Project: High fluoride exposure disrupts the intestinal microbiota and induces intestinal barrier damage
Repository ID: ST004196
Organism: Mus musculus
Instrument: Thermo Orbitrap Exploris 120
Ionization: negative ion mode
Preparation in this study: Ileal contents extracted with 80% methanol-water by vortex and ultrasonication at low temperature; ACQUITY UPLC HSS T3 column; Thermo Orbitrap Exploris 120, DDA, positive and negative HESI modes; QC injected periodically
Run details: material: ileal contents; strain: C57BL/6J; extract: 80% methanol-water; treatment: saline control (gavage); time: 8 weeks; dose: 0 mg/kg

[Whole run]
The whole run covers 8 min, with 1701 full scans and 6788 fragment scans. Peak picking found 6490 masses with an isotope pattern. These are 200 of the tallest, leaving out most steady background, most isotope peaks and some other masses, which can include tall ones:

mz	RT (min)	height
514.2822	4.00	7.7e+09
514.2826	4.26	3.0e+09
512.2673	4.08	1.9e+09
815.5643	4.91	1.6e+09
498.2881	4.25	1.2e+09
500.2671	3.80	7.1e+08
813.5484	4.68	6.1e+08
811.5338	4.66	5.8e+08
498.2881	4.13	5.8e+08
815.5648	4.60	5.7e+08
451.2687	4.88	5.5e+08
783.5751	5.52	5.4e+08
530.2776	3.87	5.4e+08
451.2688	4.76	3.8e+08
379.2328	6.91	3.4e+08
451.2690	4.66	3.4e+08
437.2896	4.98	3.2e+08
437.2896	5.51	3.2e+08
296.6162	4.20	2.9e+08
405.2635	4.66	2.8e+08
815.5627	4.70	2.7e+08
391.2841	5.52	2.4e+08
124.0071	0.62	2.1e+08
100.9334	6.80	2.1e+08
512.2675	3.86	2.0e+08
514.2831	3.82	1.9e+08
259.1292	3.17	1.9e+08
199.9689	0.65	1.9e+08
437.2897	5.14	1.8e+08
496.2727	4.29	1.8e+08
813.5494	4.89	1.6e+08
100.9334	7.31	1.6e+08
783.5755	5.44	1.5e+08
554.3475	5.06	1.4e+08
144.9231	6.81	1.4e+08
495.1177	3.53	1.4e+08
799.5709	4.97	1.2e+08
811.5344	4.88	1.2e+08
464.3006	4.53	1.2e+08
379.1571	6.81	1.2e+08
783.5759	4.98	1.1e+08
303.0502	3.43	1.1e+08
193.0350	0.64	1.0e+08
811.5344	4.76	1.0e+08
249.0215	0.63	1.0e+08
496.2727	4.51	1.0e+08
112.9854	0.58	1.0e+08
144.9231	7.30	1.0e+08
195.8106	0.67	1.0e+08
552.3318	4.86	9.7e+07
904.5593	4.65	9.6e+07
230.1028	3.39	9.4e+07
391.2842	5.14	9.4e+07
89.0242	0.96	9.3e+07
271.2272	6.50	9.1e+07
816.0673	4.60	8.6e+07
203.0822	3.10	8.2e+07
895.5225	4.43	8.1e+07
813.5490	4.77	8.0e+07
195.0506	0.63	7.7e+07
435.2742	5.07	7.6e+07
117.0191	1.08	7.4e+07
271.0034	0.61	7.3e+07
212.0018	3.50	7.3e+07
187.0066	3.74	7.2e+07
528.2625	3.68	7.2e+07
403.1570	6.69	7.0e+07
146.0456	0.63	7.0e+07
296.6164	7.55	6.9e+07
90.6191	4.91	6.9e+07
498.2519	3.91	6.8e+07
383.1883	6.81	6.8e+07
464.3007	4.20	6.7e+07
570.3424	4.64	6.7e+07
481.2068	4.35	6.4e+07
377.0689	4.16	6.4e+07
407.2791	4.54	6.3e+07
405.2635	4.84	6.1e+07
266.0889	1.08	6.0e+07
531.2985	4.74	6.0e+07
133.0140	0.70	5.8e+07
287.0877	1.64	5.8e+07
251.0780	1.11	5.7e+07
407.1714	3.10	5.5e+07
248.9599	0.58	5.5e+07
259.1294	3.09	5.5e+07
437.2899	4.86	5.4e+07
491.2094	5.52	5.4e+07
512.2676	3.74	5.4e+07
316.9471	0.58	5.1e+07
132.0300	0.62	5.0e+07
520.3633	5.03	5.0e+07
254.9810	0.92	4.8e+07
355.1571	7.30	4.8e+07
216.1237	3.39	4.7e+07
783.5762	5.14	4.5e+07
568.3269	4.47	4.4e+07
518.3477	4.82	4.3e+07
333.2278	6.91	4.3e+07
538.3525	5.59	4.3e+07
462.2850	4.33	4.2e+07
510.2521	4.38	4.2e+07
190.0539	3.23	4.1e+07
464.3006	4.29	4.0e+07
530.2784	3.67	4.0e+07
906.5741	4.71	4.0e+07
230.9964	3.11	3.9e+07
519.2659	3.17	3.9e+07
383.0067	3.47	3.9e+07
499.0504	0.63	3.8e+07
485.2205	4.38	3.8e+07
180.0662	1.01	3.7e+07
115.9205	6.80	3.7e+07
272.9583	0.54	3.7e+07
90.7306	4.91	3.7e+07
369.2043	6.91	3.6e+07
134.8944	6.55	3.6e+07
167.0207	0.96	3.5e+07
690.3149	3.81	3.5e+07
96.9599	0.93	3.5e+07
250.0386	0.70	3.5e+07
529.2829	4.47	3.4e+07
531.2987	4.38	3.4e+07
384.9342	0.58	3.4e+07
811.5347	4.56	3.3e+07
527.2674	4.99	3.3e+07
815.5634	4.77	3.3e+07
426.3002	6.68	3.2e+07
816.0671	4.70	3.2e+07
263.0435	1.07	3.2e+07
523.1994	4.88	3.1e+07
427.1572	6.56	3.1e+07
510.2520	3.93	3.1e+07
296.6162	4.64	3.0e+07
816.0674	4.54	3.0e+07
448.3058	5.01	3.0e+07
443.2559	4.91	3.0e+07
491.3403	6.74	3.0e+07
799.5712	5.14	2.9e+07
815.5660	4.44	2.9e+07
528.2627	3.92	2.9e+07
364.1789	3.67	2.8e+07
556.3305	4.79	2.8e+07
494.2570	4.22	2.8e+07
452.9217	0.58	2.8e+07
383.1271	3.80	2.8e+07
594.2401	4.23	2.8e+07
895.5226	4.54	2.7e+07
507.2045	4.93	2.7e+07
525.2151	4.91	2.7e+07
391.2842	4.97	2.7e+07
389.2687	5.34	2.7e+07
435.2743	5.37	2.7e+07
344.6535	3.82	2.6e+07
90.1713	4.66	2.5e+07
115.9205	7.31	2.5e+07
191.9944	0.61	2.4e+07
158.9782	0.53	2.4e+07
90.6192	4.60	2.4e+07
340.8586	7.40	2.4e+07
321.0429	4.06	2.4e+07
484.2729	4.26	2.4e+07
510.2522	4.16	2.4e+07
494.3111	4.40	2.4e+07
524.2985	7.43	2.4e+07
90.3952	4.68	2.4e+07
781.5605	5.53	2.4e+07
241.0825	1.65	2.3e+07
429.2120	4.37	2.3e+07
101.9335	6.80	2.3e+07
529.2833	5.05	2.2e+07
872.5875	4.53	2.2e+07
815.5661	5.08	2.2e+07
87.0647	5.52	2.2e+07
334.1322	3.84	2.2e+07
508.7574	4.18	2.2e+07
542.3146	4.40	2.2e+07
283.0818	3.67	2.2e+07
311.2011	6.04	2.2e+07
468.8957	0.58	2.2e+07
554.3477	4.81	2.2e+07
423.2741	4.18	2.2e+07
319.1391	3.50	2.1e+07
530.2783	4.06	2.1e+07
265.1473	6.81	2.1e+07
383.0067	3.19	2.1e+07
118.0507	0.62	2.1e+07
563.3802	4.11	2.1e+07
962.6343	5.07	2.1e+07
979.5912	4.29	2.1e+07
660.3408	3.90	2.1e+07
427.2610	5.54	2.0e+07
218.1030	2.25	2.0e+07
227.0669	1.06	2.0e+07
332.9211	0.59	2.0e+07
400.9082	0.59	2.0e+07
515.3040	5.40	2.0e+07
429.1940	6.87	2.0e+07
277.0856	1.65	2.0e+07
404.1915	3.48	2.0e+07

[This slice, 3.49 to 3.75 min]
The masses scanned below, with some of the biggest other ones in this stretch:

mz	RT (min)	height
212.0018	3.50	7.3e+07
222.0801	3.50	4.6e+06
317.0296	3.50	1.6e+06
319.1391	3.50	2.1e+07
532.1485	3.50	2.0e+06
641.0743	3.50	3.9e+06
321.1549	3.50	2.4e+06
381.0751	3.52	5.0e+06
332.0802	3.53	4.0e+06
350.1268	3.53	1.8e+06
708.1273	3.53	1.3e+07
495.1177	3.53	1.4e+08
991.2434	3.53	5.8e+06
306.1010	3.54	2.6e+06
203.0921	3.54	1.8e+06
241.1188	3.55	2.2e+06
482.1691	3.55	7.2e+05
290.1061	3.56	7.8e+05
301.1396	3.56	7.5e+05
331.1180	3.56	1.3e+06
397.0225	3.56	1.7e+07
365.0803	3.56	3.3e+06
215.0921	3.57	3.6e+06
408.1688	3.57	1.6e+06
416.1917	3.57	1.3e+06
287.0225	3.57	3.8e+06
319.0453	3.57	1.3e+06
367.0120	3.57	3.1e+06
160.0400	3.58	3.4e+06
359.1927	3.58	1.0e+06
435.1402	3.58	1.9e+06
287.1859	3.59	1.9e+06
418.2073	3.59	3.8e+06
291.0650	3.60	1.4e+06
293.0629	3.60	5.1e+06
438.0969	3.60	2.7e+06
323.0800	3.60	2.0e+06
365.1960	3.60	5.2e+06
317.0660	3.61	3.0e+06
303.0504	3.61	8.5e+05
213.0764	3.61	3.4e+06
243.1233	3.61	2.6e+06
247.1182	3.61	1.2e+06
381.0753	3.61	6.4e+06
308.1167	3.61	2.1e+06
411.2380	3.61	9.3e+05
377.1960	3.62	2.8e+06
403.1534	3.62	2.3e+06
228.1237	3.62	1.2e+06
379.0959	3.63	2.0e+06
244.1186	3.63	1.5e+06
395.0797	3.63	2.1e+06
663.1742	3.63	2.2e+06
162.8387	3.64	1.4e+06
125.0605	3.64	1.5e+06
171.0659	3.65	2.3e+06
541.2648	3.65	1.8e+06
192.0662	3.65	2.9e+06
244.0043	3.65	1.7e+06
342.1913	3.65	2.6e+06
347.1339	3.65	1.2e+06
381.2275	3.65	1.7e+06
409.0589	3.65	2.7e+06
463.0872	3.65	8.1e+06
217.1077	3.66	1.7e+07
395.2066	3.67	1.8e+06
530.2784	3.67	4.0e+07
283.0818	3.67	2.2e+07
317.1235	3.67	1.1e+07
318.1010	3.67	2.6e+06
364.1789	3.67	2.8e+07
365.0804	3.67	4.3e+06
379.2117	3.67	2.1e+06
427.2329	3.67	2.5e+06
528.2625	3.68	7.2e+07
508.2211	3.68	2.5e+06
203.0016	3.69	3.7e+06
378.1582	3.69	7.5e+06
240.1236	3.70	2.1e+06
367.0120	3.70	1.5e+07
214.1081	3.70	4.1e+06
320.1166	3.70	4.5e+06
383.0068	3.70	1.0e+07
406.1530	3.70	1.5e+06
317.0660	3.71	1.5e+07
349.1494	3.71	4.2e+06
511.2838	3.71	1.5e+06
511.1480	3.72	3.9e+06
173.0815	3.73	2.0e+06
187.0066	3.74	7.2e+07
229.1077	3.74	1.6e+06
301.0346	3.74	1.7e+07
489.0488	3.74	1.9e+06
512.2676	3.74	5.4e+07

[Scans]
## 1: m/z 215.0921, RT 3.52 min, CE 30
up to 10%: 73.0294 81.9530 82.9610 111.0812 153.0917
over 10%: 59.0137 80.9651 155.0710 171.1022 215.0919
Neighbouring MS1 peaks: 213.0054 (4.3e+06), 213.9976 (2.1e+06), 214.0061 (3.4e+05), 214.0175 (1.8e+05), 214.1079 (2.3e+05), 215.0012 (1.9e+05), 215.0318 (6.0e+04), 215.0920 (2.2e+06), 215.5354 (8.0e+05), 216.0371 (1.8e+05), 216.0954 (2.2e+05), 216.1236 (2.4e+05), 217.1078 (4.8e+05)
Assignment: Ion formula C10H15O5-; adduct and structure open.
Assigned peaks: m/z 59.0137 C2H3O2- | m/z 73.0294 C3H5O2- | m/z 111.0812 C7H11O- | m/z 153.0917 C9H13O2- loss of CH2O3 | m/z 155.0710 C8H11O3- loss of C2H4O2 | m/z 171.1022 C9H15O3- loss of CO2 | m/z 215.0919 C10H15O5- precursor

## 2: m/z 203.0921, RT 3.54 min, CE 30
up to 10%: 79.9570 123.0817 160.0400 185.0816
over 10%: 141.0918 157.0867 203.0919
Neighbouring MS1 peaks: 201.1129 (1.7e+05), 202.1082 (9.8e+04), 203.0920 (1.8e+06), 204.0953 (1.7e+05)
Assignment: Ion formula C9H15O5-; adduct and structure open.
Assigned peaks: m/z 123.0817 C8H11O- loss of CH4O4 | m/z 141.0918 C8H13O2- loss of CH2O3 | m/z 157.0867 C8H13O3- loss of CH2O2 | m/z 185.0816 C9H13O4- loss of H2O | m/z 203.0919 C9H15O5- precursor

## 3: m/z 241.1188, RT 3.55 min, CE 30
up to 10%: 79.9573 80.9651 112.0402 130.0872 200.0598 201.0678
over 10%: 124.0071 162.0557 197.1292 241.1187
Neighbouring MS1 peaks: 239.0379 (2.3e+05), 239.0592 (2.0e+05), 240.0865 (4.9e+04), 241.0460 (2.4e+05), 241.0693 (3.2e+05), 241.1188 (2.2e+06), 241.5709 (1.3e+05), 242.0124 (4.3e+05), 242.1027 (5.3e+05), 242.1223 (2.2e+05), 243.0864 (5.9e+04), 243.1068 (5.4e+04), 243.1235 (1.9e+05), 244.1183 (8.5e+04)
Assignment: Likely formula C11H18N2O4 ([M-H]-, ion C11H17N2O4-).
Assigned peaks: m/z 130.0872 C6H12NO2- | m/z 162.0557 C9H8NO2- | m/z 197.1292 C10H17N2O2- loss of CO2 | m/z 241.1187 C11H17N2O4- precursor
Structure candidates for C11H18N2O4 [M-H]-, most likely first: Pyroglutamylleucine, CC(C)CC(NC(=O)C1CCC(=O)N1)C(=O)O 21% | PyroglutamylIsoleucine, CCC(C)C(NC(=O)C1CCC(=O)N1)C(=O)O 4% | none of these 75%

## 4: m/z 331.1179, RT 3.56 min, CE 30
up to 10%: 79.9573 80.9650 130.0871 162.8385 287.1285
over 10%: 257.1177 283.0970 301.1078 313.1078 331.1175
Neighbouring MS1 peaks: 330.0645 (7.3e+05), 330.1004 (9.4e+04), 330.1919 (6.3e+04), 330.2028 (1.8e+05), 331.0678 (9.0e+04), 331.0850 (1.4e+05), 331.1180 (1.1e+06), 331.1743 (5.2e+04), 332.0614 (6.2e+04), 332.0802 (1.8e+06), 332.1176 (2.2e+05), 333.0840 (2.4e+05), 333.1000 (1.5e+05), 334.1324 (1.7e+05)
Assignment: Likely formula C18H20O6 ([M-H]-, ion C18H19O6-).
Assigned peaks: m/z 257.1177 C16H17O3- loss of C2H2O3 | m/z 283.0970 C17H15O4- loss of CH4O2 | m/z 287.1285 C17H19O4- loss of CO2 | m/z 301.1078 C17H17O5- loss of CH2O | m/z 313.1078 C18H17O5- loss of H2O | m/z 331.1175 C18H19O6- precursor

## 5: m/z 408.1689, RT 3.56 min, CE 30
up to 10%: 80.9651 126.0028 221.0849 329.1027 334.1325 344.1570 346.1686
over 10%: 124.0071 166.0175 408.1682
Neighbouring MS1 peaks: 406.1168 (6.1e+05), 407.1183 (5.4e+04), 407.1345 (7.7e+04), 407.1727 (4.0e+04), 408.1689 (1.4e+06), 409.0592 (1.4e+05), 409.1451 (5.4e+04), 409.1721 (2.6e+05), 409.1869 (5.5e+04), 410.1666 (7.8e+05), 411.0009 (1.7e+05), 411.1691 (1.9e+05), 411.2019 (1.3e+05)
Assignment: Ranked ion formulas (unconfirmed): C17H30NO8S- 0.66. If C17H30NO8S-: assigned product ions: 346.1686 C16H28NO5S-, 334.1325 C14H24NO6S-, 221.0849 C9H17O4S-, 166.0175 C4H8NO4S-, 124.0071 C2H6NO3S-, 80.9651 HO3S-.

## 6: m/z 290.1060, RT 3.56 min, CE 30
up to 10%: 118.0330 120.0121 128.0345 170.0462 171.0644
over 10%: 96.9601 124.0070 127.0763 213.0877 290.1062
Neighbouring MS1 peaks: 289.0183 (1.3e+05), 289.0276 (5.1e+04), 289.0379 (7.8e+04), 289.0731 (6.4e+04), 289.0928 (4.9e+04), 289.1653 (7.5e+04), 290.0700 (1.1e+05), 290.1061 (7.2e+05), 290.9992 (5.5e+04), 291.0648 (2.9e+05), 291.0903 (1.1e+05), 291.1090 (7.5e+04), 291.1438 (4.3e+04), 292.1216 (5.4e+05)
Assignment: Ion formula probably C12H20NO5S-. Another ion of the same compound would help confirm this.
Assigned peaks: m/z 96.9601 HO4S- | m/z 118.0330 C4H8NOS- | m/z 120.0121 C3H6NO2S- | m/z 124.0070 C2H6NO3S- | m/z 127.0763 C7H11O2- | m/z 128.0345 C5H6NO3- | m/z 170.0462 C7H8NO4- | m/z 290.1062 C12H20NO5S- precursor

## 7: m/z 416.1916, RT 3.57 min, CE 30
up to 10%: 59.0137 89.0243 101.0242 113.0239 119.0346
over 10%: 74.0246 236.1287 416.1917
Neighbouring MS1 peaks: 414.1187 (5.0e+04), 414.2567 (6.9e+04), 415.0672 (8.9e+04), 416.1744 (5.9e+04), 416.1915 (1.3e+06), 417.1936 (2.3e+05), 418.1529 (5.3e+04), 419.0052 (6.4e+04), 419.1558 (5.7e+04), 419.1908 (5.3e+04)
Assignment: Formula only (level 4): C19H31NO9, [M-H]-.
Assigned peaks: m/z 74.0246 C2H4NO2- | m/z 236.1287 C13H18NO3- | m/z 416.1917 C19H30NO9- precursor

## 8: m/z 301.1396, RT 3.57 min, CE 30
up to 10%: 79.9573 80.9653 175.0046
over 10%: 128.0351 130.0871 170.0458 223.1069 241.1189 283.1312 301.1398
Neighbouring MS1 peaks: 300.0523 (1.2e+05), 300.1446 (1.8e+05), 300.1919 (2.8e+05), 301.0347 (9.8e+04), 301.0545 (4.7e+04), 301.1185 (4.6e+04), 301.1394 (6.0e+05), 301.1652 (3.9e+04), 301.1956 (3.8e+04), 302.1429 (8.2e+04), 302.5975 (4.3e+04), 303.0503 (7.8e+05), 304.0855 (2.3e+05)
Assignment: Ion formula C13H21N2O6-; adduct and structure open. Likely class: Carboxylic acids and derivatives.
Assigned peaks: m/z 128.0351 C5H6NO3- | m/z 130.0871 C6H12NO2- | m/z 170.0458 C7H8NO4- | m/z 241.1189 C11H17N2O4- loss of C2H4O2 | m/z 301.1398 C13H21N2O6- precursor

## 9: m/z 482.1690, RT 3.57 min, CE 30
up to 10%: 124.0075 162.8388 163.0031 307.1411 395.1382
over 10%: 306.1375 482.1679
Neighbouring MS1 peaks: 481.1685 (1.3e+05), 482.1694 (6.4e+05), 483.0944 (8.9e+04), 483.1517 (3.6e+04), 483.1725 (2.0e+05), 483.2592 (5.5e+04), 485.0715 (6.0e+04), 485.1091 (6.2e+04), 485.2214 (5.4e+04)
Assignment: Precursor loses C6H8O6 to 306.1375. Ranked ion formulas (unconfirmed): C19H32NO11S- 0.47.

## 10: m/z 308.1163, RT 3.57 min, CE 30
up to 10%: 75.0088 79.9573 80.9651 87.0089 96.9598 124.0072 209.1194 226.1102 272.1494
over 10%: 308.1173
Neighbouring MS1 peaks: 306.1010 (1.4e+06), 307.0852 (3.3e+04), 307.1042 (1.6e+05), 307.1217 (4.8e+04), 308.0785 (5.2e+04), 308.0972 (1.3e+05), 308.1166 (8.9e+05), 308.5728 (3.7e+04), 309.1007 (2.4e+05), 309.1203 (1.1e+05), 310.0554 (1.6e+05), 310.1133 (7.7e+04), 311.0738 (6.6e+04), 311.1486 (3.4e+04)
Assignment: Likely formula C12H23NO6S ([M-H]-, ion C12H22NO6S-).
Assigned peaks: m/z 75.0088 C2H3O3- | m/z 80.9651 HO3S- | m/z 87.0089 C3H3O3- | m/z 96.9598 HO4S- | m/z 124.0072 C2H6NO3S- | m/z 308.1173 C12H22NO6S- precursor
Structure candidates for C12H23NO6S [M-H]-, most likely first: O=C(O)CCCCCCCCC(=O)NCCS(=O)(=O)O (in silico) 13% | none of these 87%

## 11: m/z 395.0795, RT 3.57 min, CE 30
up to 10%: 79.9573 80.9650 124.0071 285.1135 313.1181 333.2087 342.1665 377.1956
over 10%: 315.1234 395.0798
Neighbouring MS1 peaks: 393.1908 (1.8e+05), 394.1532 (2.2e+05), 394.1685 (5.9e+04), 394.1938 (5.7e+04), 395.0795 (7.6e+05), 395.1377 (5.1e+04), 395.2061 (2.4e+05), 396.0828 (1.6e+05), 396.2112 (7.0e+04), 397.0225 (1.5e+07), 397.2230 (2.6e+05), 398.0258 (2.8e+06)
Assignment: Likely formula C18H20O8S ([M-H]-, ion C18H19O8S-). This scan alone may not settle the call.
Assigned peaks: m/z 80.9650 HO3S- | m/z 285.1135 C17H17O4- | m/z 315.1234 C18H19O5- loss of SO3 | m/z 395.0798 C18H19O8S- precursor

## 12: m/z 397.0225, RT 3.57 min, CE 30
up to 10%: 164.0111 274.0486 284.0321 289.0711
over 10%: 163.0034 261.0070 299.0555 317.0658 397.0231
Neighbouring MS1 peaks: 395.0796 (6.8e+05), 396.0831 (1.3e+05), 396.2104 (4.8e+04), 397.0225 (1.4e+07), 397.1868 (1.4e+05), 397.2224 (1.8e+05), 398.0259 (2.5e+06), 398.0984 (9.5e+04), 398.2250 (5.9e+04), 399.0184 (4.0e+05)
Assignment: Ion formula C16H13O10S-; adduct and structure open.
Assigned peaks: m/z 261.0070 C9H9O7S- | m/z 289.0711 C15H13O6- | m/z 299.0555 C16H11O6- loss of H2O4S | m/z 317.0658 C16H13O7- loss of SO3 | m/z 397.0231 C16H13O10S- precursor

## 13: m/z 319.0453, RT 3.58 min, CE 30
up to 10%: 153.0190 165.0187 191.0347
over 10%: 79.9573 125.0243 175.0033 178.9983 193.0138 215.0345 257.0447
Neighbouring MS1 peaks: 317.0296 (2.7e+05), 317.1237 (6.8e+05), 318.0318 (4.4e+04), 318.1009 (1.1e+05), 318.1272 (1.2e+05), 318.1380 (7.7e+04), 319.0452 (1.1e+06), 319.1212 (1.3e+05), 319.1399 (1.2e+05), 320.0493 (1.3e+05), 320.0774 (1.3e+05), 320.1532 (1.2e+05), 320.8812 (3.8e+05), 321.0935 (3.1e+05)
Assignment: Ion formula C15H11O8-; adduct and structure open.
Assigned peaks: m/z 125.0243 C6H5O3- | m/z 153.0190 C7H5O4- | m/z 165.0187 C8H5O4- | m/z 191.0347 C10H7O4- | m/z 193.0138 C9H5O5- | m/z 215.0345 C12H7O4- | m/z 257.0447 C14H9O5- loss of CH2O3

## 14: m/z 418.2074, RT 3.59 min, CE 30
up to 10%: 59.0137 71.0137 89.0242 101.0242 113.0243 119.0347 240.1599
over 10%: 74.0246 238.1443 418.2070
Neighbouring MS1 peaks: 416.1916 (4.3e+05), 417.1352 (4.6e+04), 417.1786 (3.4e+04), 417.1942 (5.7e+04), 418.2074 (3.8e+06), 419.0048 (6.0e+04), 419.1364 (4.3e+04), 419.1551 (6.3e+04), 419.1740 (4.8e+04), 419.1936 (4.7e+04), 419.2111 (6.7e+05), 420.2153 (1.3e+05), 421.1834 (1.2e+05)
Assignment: Likely formula C19H33NO9 ([M-H]-, ion C19H32NO9-).
Assigned peaks: m/z 59.0137 C2H3O2- | m/z 71.0137 C3H3O2- | m/z 74.0246 C2H4NO2- | m/z 89.0242 C3H5O3- | m/z 101.0242 C4H5O3- | m/z 113.0243 C5H5O3- | m/z 119.0347 C4H7O4- | m/z 238.1443 C13H20NO3- | m/z 240.1599 C13H22NO3- | m/z 418.2070 C19H32NO9- precursor

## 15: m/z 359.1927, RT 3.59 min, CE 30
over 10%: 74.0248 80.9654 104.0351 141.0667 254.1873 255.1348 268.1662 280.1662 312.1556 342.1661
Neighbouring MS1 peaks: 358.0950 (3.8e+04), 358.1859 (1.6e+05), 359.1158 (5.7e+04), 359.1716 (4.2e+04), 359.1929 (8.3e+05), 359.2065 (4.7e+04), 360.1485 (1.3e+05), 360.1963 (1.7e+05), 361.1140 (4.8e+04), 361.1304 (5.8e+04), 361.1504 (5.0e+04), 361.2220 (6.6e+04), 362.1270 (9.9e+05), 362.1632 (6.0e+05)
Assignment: Likely formula C15H28N4O6 ([M-H]-, ion C15H27N4O6-).
Assigned peaks: m/z 74.0248 C2H4NO2- | m/z 104.0351 C3H6NO3- | m/z 141.0667 C6H9N2O2- | m/z 254.1873 C13H24N3O2- | m/z 255.1348 C12H19N2O4- | m/z 268.1662 C13H22N3O3- loss of C2H5NO3 | m/z 280.1662 C14H22N3O3- loss of CH5NO3 | m/z 312.1556 C14H22N3O5- loss of CH5NO | m/z 342.1661 C15H24N3O6- loss of NH3

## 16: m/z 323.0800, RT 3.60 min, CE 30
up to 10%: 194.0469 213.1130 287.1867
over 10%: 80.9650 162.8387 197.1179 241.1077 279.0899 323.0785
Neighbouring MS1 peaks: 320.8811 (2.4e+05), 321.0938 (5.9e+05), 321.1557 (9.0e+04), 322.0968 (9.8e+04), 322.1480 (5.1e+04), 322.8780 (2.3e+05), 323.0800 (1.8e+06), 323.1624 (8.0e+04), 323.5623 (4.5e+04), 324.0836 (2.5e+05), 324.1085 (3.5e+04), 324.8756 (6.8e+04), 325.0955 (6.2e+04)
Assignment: Likely formula C12H20O8S ([M-H]-, ion C12H19O8S-).
Assigned peaks: m/z 80.9650 HO3S- | m/z 197.1179 C11H17O3- | m/z 241.1077 C12H17O5- loss of H2O3S | m/z 279.0899 C11H19O6S- loss of CO2 | m/z 323.0785 C12H19O8S- precursor

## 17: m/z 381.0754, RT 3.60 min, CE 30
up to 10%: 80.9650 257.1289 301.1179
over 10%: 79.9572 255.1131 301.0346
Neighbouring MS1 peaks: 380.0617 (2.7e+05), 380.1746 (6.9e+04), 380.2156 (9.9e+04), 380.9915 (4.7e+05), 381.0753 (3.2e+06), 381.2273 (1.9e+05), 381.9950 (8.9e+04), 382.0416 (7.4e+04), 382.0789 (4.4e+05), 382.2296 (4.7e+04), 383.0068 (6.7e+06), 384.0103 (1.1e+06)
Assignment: Best formula C16H18N2O7S as [M-H]-; not identified further.
Assigned peaks: m/z 80.9650 HO3S- | m/z 255.1131 C15H15N2O2- | m/z 257.1289 C15H17N2O2- | m/z 301.0346 C15H9O7- | m/z 301.1179 C16H17N2O4- loss of SO3

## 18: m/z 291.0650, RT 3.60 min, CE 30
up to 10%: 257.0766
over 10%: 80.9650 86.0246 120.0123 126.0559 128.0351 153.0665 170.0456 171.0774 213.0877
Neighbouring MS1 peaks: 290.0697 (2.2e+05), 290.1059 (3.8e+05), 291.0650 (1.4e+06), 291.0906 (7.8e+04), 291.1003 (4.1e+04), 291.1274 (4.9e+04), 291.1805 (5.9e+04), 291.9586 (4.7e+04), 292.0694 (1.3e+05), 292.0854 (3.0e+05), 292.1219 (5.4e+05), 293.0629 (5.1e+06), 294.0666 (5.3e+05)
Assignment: Ion formula C10H15N2O6S-; adduct and structure open.
Assigned peaks: m/z 80.9650 HO3S- | m/z 86.0246 C3H4NO2- | m/z 120.0123 C3H6NO2S- | m/z 126.0559 C6H8NO2- | m/z 128.0351 C5H6NO3- | m/z 153.0665 C7H9N2O2- | m/z 170.0456 C7H8NO4- | m/z 171.0774 C7H11N2O3- | m/z 213.0877 C9H13N2O4- loss of CH2O2S | m/z 257.0766 C10H13N2O6- loss of H2S

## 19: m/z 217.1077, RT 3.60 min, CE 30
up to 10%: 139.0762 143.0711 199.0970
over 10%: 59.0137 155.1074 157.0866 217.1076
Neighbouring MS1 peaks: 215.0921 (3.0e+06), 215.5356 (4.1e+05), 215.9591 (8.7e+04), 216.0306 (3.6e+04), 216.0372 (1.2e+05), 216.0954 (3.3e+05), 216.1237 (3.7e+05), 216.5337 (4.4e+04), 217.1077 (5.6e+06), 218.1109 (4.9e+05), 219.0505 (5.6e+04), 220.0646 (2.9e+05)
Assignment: Ion formula C10H17O5-; adduct and structure open.
Assigned peaks: m/z 59.0137 C2H3O2- | m/z 143.0711 C7H11O3- loss of C3H6O2 | m/z 155.1074 C9H15O2- loss of CH2O3 | m/z 157.0866 C8H13O3- loss of C2H4O2 | m/z 217.1076 C10H17O5- precursor

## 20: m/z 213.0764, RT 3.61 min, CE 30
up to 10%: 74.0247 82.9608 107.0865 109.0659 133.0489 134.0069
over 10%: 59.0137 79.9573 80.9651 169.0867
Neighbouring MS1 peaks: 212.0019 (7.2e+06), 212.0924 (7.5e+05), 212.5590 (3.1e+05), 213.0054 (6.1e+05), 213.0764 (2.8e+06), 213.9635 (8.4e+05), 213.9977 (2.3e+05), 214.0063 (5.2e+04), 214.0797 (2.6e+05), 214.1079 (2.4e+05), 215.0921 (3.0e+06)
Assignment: Likely formula C10H14O5 ([M-H]-, ion C10H13O5-).
Assigned peaks: m/z 59.0137 C2H3O2- | m/z 107.0865 C8H11- | m/z 169.0867 C9H13O3- loss of CO2

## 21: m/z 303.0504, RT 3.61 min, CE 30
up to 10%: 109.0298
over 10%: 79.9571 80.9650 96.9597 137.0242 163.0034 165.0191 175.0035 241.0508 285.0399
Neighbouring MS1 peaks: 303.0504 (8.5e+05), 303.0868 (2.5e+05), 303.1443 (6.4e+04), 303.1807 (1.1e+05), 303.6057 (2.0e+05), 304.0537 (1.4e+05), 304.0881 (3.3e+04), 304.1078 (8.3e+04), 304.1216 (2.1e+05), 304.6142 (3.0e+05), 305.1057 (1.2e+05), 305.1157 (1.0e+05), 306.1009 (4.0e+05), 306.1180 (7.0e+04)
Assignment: Level 3: C15H12O7 | [M-H]- | Dihydrorobinetin or isomer | C1(O)C(=O)c2ccc(O)cc2OC1c1cc(O)c(O)c(O)c1. Class: Phenylpropanoids and polyketides > Flavonoids.
Assigned peaks: m/z 109.0298 C6H5O2- | m/z 137.0242 C7H5O3- | m/z 165.0191 C8H5O4- | m/z 241.0508 C14H9O4- loss of CH2O3 | m/z 285.0399 C15H9O6- loss of H2O

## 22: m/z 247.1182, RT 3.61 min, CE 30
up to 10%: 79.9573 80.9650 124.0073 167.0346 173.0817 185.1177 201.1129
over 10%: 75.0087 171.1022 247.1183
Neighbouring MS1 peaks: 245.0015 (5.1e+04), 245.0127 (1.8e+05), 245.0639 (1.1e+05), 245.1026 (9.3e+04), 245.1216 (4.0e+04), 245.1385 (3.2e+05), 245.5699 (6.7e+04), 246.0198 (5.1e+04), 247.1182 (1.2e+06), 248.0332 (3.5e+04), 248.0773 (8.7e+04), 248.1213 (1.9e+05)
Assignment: Ion formula C11H19O6-; adduct and structure open. Likely class: Hydroxy acids and derivatives.
Assigned peaks: m/z 75.0087 C2H3O3- | m/z 167.0346 C8H7O4- | m/z 171.1022 C9H15O3- loss of C2H4O3 | m/z 173.0817 C8H13O4- loss of C3H6O2 | m/z 185.1177 C10H17O3- loss of CH2O3 | m/z 201.1129 C10H17O4- loss of CH2O2 | m/z 247.1183 C11H19O6- precursor

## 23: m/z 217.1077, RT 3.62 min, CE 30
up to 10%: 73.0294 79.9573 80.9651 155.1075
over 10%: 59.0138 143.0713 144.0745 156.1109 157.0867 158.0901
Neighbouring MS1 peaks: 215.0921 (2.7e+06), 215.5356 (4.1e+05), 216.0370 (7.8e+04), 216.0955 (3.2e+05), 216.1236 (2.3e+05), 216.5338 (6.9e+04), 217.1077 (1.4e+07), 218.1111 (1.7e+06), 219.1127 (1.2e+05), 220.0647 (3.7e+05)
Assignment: Ion formula C10H17O5-; adduct and structure open. Some main peaks are unassigned, so the spectrum may be mixed.

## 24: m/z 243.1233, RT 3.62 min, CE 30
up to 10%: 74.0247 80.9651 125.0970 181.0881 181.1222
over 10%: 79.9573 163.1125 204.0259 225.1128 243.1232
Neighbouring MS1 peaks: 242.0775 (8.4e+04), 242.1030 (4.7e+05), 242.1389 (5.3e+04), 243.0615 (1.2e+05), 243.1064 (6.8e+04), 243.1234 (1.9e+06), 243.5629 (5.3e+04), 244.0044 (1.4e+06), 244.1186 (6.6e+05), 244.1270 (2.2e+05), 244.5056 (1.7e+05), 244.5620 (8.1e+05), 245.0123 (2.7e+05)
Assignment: Ion formula C12H19O5-; adduct and structure open. This scan alone may not settle the call.

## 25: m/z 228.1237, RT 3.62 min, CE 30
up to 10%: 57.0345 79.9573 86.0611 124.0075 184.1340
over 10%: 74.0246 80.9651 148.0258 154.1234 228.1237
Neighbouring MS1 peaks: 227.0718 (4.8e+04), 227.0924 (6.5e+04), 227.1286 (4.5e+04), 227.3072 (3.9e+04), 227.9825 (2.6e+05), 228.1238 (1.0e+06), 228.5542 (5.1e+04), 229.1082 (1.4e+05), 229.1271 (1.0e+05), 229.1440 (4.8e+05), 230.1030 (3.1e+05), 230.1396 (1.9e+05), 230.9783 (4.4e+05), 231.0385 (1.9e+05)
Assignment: Likely formula C11H19NO4 ([M-H]-, ion C11H18NO4-). Likely class: Carboxylic acids and derivatives.
Assigned peaks: m/z 74.0246 C2H4NO2- | m/z 86.0611 C4H8NO- | m/z 154.1234 C9H16NO- loss of C2H2O3 | m/z 184.1340 C10H18NO2- loss of CO2 | m/z 228.1237 C11H18NO4- precursor
Structure candidates for C11H19NO4 [M-H]-, most likely first: CCC(=O)CCCCCC(=O)NCC(=O)O (in silico) 12% | none of these 88%

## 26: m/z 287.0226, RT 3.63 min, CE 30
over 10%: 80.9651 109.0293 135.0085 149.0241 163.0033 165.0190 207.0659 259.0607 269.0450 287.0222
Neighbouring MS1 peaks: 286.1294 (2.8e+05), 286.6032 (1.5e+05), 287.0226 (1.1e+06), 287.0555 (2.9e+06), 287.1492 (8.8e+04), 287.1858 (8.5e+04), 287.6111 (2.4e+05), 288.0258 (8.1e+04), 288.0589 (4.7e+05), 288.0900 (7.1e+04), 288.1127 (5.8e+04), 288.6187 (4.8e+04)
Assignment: Likely formula C11H12O7S ([M-H]-, ion C11H11O7S-). This scan alone may not settle the call. The spectrum may be mixed.
Assigned peaks: m/z 80.9651 HO3S- | m/z 109.0293 C6H5O2- | m/z 149.0241 C8H5O3- | m/z 165.0190 C8H5O4- | m/z 207.0659 C11H11O4- loss of SO3 | m/z 287.0222 C11H11O7S- precursor
Structure candidates for C11H12O7S [M-H]-, most likely first: O=C1CCC(Cc2ccc(OS(=O)(=O)O)c(O)c2)O1 19% | O=C1CCC(Cc2ccc(O)c(OS(=O)(=O)O)c2)O1 11% | none of these 70%

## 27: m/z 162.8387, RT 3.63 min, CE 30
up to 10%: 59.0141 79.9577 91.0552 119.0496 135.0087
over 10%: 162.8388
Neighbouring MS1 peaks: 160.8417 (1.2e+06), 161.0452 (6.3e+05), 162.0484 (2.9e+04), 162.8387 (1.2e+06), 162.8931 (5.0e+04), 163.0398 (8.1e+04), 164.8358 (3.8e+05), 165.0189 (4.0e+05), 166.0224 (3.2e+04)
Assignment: Unassigned.

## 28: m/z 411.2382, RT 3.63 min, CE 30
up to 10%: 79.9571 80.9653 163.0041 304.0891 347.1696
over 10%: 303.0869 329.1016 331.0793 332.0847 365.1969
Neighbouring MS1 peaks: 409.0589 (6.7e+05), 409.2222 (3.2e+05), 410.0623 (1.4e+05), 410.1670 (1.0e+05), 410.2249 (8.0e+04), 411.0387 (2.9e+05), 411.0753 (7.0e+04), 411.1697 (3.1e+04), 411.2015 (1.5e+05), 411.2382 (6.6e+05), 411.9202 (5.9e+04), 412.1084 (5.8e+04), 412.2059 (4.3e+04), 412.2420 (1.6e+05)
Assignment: Ion formula probably C22H35O7-. Some main peaks are unassigned, so the spectrum may be mixed.

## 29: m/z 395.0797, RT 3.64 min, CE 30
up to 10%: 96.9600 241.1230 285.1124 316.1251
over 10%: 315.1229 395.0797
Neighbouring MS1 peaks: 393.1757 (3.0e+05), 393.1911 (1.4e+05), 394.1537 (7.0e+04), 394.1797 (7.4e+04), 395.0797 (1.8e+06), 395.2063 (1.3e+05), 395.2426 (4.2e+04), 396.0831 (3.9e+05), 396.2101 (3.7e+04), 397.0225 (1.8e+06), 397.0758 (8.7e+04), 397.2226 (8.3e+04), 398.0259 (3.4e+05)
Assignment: Likely formula C18H20O8S ([M-H]-, ion C18H19O8S-).
Assigned peaks: m/z 241.1230 C16H17O2- | m/z 315.1229 C18H19O5- loss of SO3 | m/z 395.0797 C18H19O8S- precursor

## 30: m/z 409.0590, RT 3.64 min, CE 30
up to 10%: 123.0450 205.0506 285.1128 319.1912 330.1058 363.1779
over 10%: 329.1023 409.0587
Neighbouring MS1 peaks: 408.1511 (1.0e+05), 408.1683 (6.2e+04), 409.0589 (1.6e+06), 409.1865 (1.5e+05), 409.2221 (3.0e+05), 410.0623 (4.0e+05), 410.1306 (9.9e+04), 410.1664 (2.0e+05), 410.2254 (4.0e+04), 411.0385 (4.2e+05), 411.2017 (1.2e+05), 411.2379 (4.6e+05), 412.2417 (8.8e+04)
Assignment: Likely formula C18H18O9S ([M-H]-, ion C18H17O9S-).
Assigned peaks: m/z 123.0450 C7H7O2- | m/z 329.1023 C18H17O6- loss of SO3 | m/z 409.0587 C18H17O9S- precursor

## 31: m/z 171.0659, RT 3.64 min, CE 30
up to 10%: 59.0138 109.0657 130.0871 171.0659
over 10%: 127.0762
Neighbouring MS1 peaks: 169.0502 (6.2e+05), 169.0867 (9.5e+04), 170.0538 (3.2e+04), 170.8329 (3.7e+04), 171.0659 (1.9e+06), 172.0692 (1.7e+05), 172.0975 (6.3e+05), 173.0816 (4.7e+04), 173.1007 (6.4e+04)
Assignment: Ion formula C8H11O4-; adduct and structure open. Another ion of the same compound would help confirm this.
Assigned peaks: m/z 109.0657 C7H9O- loss of CH2O3 | m/z 127.0762 C7H11O2- loss of CO2 | m/z 171.0659 C8H11O4- precursor

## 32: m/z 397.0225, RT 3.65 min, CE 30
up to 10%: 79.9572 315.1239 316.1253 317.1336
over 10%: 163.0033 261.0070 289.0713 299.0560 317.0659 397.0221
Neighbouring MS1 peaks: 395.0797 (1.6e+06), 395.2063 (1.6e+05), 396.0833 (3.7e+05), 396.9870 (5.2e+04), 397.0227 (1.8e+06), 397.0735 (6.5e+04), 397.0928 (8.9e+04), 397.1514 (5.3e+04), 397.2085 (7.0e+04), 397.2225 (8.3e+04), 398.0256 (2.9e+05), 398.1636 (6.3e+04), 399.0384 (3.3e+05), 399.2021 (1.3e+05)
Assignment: Likely formula C16H14O10S ([M-H]-, ion C16H13O10S-). Likely class: Flavonoids.
Assigned peaks: m/z 261.0070 C9H9O7S- | m/z 289.0713 C15H13O6- | m/z 299.0560 C16H11O6- loss of H2O4S | m/z 317.0659 C16H13O7- loss of SO3 | m/z 397.0221 C16H13O10S- precursor
Structure candidates for C16H14O10S [M-H]-, most likely first: COc1cc(C2Oc3cc(O)ccc3C(=O)C2O)cc(O)c1OS(=O)(=O)O (in silico) 4% | COc1cc(C2Oc3cc(O)ccc3C(=O)C2O)cc(OS(=O)(=O)O)c1O (in silico) 3% | COc1c(O)cc(C2Oc3cc(O)ccc3C(=O)C2O)cc1OS(=O)(=O)O (in silico) 3% | none of these 90%

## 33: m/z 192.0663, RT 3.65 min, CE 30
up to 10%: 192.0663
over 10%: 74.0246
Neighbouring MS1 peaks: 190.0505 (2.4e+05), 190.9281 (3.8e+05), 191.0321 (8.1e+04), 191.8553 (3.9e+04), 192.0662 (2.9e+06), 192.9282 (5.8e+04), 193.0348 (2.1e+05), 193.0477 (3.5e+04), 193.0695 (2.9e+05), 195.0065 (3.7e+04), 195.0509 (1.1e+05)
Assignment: Ion formula C10H10NO3-; adduct and structure open.
Assigned peaks: m/z 74.0246 C2H4NO2- | m/z 192.0663 C10H10NO3- precursor

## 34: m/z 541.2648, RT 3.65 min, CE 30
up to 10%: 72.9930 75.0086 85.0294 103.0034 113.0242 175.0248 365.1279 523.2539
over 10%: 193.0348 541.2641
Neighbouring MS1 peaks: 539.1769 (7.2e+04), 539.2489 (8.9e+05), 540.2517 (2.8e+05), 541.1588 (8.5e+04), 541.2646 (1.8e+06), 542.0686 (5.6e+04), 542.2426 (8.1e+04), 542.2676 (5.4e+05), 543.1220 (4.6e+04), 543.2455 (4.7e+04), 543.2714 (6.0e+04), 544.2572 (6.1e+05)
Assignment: Ion formula probably C27H41O11-.
Assigned peaks: m/z 72.9930 C2HO3- | m/z 75.0086 C2H3O3- | m/z 85.0294 C4H5O2- | m/z 103.0034 C3H3O4- | m/z 113.0242 C5H5O3- | m/z 175.0248 C6H7O6- | m/z 193.0348 C6H9O7- | m/z 523.2539 C27H39O10- loss of H2O | m/z 541.2641 C27H41O11- precursor

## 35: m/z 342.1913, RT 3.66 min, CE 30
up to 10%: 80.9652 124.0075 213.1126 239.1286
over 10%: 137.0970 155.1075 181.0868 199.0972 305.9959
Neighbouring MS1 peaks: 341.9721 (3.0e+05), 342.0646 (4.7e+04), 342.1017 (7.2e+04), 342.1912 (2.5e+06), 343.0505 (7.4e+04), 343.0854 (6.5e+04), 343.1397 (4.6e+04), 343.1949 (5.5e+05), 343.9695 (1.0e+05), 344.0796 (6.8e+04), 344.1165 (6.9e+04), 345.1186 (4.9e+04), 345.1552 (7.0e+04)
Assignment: [M-H]- of CAR 10:2;O2, C17H29NO6.
Assigned peaks: m/z 137.0970 C9H13O- | m/z 155.1075 C9H15O2- | m/z 181.0868 C10H13O3- | m/z 199.0972 C10H15O4- | m/z 213.1126 C11H17O4-

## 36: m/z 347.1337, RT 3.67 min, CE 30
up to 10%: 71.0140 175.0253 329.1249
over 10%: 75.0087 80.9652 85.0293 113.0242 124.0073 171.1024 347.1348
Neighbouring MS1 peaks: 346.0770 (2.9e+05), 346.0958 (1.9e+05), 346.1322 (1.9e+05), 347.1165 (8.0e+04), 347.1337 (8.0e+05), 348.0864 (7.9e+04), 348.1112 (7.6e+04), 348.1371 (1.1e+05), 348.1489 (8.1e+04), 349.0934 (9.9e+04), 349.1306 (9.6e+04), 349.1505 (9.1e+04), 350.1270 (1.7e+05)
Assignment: Ion formula C15H23O9-; adduct and structure open.
Assigned peaks: m/z 71.0140 C3H3O2- | m/z 75.0087 C2H3O3- | m/z 85.0293 C4H5O2- | m/z 113.0242 C5H5O3- | m/z 171.1024 C9H15O3- | m/z 175.0253 C6H7O6- | m/z 347.1348 C15H23O9- precursor

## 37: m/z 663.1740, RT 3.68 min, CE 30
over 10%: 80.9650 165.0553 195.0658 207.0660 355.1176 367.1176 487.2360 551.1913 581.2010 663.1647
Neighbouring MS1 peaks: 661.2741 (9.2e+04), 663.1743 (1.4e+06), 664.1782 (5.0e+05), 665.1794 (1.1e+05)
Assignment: Likely formula C31H36O14S ([M-H]-, ion C31H35O14S-).
Assigned peaks: m/z 80.9650 HO3S- | m/z 165.0553 C9H9O3- | m/z 195.0658 C10H11O4- | m/z 207.0660 C11H11O4- | m/z 355.1176 C20H19O6- | m/z 367.1176 C21H19O6- | m/z 551.1913 C30H31O10- | m/z 581.2010 C31H33O11- loss of H2O3S

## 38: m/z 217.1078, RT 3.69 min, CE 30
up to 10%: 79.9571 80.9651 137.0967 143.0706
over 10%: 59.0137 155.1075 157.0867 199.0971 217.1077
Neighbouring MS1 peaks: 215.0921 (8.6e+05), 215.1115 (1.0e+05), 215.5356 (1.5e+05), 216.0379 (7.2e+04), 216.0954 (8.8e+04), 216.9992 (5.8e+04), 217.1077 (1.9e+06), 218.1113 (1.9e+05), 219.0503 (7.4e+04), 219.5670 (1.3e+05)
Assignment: Ion formula C10H17O5-; adduct and structure open.
Assigned peaks: m/z 59.0137 C2H3O2- | m/z 143.0706 C7H11O3- loss of C3H6O2 | m/z 155.1075 C9H15O2- loss of CH2O3 | m/z 157.0867 C8H13O3- loss of C2H4O2 | m/z 199.0971 C10H15O4- loss of H2O | m/z 217.1077 C10H17O5- precursor

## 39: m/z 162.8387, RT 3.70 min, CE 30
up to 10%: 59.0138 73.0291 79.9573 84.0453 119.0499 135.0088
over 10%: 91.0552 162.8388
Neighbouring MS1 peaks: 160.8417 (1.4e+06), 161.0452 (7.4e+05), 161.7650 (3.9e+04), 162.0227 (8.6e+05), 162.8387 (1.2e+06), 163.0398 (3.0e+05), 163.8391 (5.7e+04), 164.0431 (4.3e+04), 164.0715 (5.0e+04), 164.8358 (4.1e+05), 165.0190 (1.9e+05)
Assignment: Unassigned.

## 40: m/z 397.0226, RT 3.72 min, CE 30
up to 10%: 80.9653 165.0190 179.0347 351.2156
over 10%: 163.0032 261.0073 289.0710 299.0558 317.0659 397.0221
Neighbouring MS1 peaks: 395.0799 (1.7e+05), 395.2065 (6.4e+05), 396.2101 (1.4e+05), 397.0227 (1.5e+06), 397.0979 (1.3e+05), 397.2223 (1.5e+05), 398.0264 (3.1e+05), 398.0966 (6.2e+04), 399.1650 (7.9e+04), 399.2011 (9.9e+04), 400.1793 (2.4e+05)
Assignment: Likely formula C16H14O10S ([M-H]-, ion C16H13O10S-). Likely class: Flavonoids.
Assigned peaks: m/z 80.9653 HO3S- | m/z 165.0190 C8H5O4- | m/z 261.0073 C9H9O7S- | m/z 289.0710 C15H13O6- | m/z 299.0558 C16H11O6- loss of H2O4S | m/z 317.0659 C16H13O7- loss of SO3 | m/z 397.0221 C16H13O10S- precursor
Structure candidates for C16H14O10S [M-H]-, most likely first: COc1cc(C2Oc3cc(O)ccc3C(=O)C2O)cc(O)c1OS(=O)(=O)O (in silico) 4% | COc1cc(C2Oc3cc(O)ccc3C(=O)C2O)cc(OS(=O)(=O)O)c1O (in silico) 3% | COc1c(O)cc(C2Oc3cc(O)ccc3C(=O)C2O)cc1OS(=O)(=O)O (in silico) 3% | none of these 90%

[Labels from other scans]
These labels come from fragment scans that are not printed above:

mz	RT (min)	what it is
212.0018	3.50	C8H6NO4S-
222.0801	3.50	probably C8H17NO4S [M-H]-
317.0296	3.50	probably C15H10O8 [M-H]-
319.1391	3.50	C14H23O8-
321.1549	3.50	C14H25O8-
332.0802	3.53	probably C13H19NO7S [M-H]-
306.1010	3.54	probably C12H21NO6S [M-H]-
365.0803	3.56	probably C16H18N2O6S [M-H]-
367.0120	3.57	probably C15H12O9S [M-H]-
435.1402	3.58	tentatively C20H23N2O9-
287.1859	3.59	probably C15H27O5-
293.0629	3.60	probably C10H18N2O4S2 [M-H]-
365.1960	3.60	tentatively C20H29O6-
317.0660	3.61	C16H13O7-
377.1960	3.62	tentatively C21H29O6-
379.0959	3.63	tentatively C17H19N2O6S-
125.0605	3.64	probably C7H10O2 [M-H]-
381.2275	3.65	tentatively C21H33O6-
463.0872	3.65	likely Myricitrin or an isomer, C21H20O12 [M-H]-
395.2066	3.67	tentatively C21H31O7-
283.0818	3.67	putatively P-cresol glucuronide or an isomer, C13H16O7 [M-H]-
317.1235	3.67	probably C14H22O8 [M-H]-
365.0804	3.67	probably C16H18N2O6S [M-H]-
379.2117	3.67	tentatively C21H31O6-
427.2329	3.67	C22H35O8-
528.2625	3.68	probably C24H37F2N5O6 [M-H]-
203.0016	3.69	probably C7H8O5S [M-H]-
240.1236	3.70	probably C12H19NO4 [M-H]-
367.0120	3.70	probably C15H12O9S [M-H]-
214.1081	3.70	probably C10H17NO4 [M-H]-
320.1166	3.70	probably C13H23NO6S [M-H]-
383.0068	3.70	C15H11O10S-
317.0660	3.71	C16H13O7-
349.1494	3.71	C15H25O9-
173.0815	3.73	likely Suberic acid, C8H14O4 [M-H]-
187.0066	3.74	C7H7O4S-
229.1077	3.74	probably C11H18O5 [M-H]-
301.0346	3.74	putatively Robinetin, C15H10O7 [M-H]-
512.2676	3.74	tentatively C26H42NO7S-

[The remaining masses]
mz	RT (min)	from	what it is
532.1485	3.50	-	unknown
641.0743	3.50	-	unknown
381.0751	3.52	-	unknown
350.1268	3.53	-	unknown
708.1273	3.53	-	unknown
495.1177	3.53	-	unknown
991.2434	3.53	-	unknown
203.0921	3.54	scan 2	C9H15O5-
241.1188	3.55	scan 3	probably C11H18N2O4 [M-H]-
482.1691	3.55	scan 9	unknown
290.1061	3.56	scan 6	tentatively C12H20NO5S-
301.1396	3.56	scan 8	C13H21N2O6-
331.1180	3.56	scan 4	probably C18H20O6 [M-H]-
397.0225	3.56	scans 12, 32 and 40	probably C16H14O10S [M-H]-
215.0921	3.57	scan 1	C10H15O5-
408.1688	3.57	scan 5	unknown
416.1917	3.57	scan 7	probably C19H31NO9 [M-H]-
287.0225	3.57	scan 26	probably C11H12O7S [M-H]- (the spectrum may be mixed)
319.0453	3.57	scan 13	C15H11O8-
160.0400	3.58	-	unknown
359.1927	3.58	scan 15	probably C15H28N4O6 [M-H]-
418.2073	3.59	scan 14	probably C19H33NO9 [M-H]-
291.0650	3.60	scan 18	C10H15N2O6S-
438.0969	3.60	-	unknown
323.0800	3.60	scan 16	probably C12H20O8S [M-H]-
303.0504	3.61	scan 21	tentatively Dihydrorobinetin or an isomer, C15H12O7 [M-H]-
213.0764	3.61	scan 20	probably C10H14O5 [M-H]-
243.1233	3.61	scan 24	probably C12H19O5-
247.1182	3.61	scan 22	C11H19O6-
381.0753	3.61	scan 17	probably C16H18N2O7S [M-H]-
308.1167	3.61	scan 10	probably C12H23NO6S [M-H]-
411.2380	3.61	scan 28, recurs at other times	tentatively C22H35O7- (the spectrum may be mixed) (perhaps background, or a peak's tail)
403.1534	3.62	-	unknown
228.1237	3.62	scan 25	probably C11H19NO4 [M-H]-
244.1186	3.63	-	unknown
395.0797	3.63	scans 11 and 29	probably C18H20O8S [M-H]-
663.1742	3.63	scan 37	probably C31H36O14S [M-H]-
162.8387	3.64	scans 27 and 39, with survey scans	probably an isotope peak of 160.8416
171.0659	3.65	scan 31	probably C8H11O4-
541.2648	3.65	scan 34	tentatively C27H41O11-
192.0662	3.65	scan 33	C10H10NO3-
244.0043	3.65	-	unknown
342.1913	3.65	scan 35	CAR 10:2;O2, C17H29NO6 [M-H]-
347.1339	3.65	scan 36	C15H23O9-
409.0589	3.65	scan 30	probably C18H18O9S [M-H]-
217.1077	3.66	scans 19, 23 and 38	C10H17O5-
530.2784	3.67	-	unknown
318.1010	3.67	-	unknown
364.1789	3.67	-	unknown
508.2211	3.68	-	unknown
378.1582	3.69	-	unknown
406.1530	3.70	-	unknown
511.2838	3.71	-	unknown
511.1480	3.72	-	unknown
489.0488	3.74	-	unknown